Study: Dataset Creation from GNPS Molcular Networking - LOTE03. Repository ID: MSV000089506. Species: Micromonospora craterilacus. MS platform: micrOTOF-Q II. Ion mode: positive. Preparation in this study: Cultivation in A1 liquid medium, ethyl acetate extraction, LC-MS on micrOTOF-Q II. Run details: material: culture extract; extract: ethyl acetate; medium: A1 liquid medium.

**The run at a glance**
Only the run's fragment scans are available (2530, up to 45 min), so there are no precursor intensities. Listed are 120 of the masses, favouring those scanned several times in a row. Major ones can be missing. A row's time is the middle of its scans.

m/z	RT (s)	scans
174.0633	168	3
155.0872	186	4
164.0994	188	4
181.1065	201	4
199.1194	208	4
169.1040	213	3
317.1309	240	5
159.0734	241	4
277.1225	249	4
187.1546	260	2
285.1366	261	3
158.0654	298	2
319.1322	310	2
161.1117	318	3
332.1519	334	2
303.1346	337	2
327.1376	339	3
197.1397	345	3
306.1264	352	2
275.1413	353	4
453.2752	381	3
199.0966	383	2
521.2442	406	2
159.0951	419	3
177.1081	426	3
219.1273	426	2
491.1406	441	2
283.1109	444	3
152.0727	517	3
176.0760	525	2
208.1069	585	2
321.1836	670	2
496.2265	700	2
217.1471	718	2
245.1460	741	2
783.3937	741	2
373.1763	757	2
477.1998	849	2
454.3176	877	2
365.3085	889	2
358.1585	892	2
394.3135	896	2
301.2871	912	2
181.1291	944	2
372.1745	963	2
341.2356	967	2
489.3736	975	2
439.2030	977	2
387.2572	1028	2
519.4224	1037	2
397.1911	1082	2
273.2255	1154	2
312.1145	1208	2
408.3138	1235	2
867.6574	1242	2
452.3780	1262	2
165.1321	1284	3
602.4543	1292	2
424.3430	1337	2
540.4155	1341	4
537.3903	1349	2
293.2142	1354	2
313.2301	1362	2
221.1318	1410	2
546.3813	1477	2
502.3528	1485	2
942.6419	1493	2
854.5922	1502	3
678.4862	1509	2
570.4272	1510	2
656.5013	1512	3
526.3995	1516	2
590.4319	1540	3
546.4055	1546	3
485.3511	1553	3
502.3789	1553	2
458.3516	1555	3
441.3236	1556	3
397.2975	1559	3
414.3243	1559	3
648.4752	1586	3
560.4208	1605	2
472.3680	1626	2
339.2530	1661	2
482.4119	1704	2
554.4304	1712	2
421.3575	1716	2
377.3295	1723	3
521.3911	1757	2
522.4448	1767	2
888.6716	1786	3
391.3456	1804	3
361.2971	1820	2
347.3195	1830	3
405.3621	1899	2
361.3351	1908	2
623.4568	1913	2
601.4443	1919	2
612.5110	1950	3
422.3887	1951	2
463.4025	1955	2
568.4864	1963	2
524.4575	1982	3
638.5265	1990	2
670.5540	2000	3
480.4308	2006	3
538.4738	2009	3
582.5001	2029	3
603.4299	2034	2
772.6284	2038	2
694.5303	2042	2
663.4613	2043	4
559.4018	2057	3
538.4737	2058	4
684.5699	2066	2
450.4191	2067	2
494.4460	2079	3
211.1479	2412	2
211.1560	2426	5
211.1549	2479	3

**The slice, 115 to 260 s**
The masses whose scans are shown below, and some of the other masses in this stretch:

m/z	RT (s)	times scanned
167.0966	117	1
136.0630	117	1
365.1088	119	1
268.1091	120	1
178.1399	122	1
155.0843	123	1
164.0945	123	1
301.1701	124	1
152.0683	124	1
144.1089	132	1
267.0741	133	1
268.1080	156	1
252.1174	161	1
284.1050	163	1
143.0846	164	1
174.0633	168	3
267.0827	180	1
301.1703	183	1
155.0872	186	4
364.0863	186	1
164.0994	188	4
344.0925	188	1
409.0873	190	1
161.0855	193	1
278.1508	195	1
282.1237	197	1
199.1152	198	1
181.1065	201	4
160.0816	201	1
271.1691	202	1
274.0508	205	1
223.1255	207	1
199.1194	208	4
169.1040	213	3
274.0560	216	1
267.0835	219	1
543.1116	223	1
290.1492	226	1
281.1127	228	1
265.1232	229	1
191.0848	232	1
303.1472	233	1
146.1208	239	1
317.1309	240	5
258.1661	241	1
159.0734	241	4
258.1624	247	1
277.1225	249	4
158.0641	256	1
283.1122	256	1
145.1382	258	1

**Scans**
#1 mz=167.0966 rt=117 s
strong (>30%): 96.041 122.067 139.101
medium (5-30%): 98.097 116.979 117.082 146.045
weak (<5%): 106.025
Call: Precursor loses CO to 139.101. Small ions: 98.097 C6H12N+.

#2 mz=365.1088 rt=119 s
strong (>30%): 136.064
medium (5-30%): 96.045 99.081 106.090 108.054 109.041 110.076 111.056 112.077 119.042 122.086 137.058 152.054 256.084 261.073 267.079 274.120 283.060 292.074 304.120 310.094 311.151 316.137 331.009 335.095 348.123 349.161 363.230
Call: Precursor loses CH2O to 335.095. Small ions: 112.077 C6H10NO+, 111.056 C5H7N2O+.

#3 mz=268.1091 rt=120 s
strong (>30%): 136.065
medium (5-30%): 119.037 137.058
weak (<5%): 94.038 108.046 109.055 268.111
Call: C10H14N5O4+; most likely C10H13N5O4 as [M+H]+. No structure assigned. (p = 1.00). Likely class: Purine nucleosides.
Peak formulas, by exact mass: 137.058: C3H9N2O4+

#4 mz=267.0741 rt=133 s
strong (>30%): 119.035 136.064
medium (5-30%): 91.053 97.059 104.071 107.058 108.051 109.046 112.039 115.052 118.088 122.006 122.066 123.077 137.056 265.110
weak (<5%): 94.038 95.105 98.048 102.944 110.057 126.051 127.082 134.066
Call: Small ions: 118.088 C5H12NO2+, 104.071 C4H10NO2+.

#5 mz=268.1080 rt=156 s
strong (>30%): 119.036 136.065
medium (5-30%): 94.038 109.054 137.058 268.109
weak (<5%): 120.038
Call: C10H14N5O4+; most likely C10H13N5O4 as [M+H]+. No structure assigned. (p = 1.00).
Peak formulas, by exact mass: 119.036: C5H3N4+

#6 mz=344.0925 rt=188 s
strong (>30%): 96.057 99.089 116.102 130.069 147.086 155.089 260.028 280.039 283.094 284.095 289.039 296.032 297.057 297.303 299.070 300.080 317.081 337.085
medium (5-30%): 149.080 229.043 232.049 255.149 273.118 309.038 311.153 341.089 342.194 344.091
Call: Candidate ion formulas, none certain: C13H18N3O6S+, score 0.11. Precursor loses HCN to 317.081, CH3NO to 299.070.

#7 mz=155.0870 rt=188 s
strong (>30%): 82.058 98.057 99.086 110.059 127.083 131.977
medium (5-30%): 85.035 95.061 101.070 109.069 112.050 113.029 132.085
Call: Unassigned.

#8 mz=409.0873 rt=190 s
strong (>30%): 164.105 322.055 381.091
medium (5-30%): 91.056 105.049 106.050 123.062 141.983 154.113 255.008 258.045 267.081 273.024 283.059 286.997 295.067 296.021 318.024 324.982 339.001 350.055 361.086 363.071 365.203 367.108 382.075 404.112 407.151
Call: Precursor loses HCN to 382.075, CO to 381.091, C3H9NO2 to 318.024.

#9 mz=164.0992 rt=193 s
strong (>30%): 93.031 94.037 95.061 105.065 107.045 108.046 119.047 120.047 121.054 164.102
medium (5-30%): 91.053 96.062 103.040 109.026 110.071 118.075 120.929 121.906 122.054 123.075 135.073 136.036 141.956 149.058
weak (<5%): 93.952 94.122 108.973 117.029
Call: No confident match or formula.

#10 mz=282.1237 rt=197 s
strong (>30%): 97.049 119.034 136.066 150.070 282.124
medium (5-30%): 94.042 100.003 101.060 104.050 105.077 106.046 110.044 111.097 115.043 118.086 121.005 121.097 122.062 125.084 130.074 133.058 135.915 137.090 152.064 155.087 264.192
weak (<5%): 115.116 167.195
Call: Best ion formula, uncertain: C11H16N5O4+. A better scan would help confirm this.

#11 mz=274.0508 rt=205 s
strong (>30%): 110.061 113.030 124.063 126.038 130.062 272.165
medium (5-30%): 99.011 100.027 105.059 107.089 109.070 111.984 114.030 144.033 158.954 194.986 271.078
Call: Candidate ion formulas, none certain: C9H12N3O5S+, score 0.33.

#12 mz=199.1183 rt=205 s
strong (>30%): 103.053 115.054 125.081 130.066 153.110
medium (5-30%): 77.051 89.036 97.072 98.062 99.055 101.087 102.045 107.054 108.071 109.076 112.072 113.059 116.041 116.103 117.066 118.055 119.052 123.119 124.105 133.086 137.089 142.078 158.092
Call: Small ions: 123.119 C9H15+.

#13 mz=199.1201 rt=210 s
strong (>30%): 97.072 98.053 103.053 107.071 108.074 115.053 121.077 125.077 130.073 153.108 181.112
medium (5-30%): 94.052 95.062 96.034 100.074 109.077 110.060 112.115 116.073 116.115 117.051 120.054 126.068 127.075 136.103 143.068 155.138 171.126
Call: Small ions: 109.077 C6H9N2+, 95.062 C5H7N2+.

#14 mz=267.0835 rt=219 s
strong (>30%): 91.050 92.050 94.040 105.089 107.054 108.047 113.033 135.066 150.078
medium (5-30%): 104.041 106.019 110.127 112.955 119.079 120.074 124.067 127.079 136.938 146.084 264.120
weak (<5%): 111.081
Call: Precursor loses C6H8O6 to 91.050. Small ions: 113.033 C4H5N2O2+.

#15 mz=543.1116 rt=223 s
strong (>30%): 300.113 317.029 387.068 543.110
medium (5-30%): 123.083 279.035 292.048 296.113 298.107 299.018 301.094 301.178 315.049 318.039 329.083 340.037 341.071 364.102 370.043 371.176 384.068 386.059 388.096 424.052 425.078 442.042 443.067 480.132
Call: Candidate ion formulas, none certain: C22H27N2O10S2+, score 0.15.

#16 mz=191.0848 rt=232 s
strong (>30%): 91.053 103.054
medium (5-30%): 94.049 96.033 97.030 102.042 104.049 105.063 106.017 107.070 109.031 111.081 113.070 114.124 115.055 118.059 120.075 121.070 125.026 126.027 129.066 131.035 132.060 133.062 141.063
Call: Candidate ion formulas, none certain: C15H11+, score 0.10. Small ions: 97.030 C5H5O2+.

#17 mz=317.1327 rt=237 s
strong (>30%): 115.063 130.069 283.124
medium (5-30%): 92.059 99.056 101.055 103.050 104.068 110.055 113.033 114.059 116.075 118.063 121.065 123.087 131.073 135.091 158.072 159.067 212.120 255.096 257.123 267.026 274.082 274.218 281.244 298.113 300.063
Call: Candidate ion formulas, none certain: C17H21N2O2S+, score 0.28. Small ions: 113.033 C4H5N2O2+, 99.056 C4H7N2O+.

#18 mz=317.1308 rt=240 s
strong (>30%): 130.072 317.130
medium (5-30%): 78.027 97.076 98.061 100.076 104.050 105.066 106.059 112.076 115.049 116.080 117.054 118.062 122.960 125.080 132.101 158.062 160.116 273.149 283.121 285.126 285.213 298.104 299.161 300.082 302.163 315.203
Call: Small ions: 117.054 C5H9O3+, 116.080 C4H10N3O+, 115.049 C4H7N2O2+, 104.050 C7H6N+.

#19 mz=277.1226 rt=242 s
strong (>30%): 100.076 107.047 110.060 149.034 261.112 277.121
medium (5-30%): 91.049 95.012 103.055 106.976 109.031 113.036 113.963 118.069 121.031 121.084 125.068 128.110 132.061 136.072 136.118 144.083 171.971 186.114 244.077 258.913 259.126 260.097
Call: Candidate ion formulas, none certain: C11H21N2O4S+, score 0.59. Top candidate: [M+H]+ of C11H20N2O4S. Assuming C11H21N2O4S+: assigned product ions: 260.097 C11H18NO4S+, 186.114 C9H16NO3+, 149.034 C7H5N2O2+, 144.083 C7H14NS+, 121.084 C5H13O3+, 121.031 C4H9O2S+, 118.069 C5H12NS+, 113.963 C3NO2S+, 113.036 C4H5N2O2+, 110.060 C6H8NO+, 109.031 C3H9O2S+, 107.047 C2H7N2O3+, 103.055 C8H7+, 100.076 C5H10NO+, 95.012 C5H3O2+, 91.049 C2H7N2O2+. Precursor loses NH3 to 260.097.

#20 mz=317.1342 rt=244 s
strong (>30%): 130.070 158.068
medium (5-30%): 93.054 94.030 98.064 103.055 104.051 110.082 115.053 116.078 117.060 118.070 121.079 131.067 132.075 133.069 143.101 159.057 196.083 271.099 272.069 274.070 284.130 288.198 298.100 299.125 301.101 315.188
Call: Precursor loses H2O to 299.125. Small ions: 93.054 C3H9O3+.

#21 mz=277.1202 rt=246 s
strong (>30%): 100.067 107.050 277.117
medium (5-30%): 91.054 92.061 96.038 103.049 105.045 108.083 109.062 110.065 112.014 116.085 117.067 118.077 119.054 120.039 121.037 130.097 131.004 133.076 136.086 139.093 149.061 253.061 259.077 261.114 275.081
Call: Best ion formula, uncertain: C14H17N2O4+. A better scan would help confirm this. (p = 0.72).
Peak formulas, by exact mass: 277.117: C14H17N2O4+ precursor; 149.061: C9H9O2+; 133.076: C8H9N2+; 117.067: C4H9N2O2+; 109.062: C2H9N2O3+; 108.083: C7H10N+; 107.050: C7H7O+; 105.045: C6H5N2+; 103.049: C3H7N2O2+; 91.054: C7H7+

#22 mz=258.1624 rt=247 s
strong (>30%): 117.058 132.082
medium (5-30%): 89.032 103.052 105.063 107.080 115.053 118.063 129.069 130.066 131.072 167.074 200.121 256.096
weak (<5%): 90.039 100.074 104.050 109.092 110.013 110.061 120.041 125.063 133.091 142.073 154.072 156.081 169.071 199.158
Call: Best ion formula, uncertain: C15H20N3O+. (p = 0.59).
Peak formulas, by exact mass: 132.082: C9H10N+; 130.066: C9H8N+; 129.069: C10H9+; 115.053: C9H7+; 110.061: C6H8NO+

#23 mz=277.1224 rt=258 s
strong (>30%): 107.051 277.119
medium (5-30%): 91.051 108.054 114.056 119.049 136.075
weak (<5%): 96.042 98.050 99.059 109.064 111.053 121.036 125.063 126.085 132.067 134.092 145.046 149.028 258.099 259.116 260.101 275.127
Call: Tentatively cyclo(3-Hydroxy-Pro-Tyr), O=C1NC(Cc2ccc(O)cc2)C(=O)N2CC(O)CC12 or a related isomer (C14H16N2O4, [M+H]+). (p = 0.52).
Peak formulas, by exact mass: 277.119: C14H17N2O4+ precursor; 136.075: C8H10NO+; 119.049: C8H7O+; 114.056: C5H8NO2+; 109.064: C7H9O+; 107.051: C7H7O+; 91.051: C2H7N2O2+
Structure candidates for C14H16N2O4 [M+H]+, most likely first: cyclo(3-Hydroxy-Pro-Tyr), O=C1NC(Cc2ccc(O)cc2)C(=O)N2CC(O)CC12 (43%); not listed (57%)

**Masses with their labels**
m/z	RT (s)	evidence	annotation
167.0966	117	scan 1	unassigned
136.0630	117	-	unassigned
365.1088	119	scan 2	unassigned
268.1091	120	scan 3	probably C10H13N5O4 [M+H]+
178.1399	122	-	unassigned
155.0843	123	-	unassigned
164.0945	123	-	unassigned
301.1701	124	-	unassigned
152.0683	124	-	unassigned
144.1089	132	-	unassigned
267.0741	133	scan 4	unassigned
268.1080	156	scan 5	probably C10H13N5O4 [M+H]+
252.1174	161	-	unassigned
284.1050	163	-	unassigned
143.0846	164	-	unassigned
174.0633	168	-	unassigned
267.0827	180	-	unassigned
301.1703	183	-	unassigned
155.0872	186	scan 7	unassigned
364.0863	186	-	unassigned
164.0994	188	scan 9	unassigned
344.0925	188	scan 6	unassigned
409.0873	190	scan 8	unassigned
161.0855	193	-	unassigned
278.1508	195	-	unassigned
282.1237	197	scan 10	tentatively C11H16N5O4+
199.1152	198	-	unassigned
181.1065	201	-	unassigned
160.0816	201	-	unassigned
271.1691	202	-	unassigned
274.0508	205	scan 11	unassigned
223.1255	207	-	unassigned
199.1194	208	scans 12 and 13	unassigned
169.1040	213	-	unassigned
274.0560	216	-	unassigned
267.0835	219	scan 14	unassigned
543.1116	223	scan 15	unassigned
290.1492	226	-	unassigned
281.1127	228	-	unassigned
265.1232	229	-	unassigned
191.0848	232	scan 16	unassigned
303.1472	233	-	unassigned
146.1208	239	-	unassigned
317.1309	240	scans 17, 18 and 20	unassigned
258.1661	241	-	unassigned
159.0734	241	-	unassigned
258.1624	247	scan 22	tentatively C15H20N3O+
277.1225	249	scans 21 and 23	tentatively cyclo(3-Hydroxy-Pro-Tyr) or an isomer, C14H16N2O4 [M+H]+
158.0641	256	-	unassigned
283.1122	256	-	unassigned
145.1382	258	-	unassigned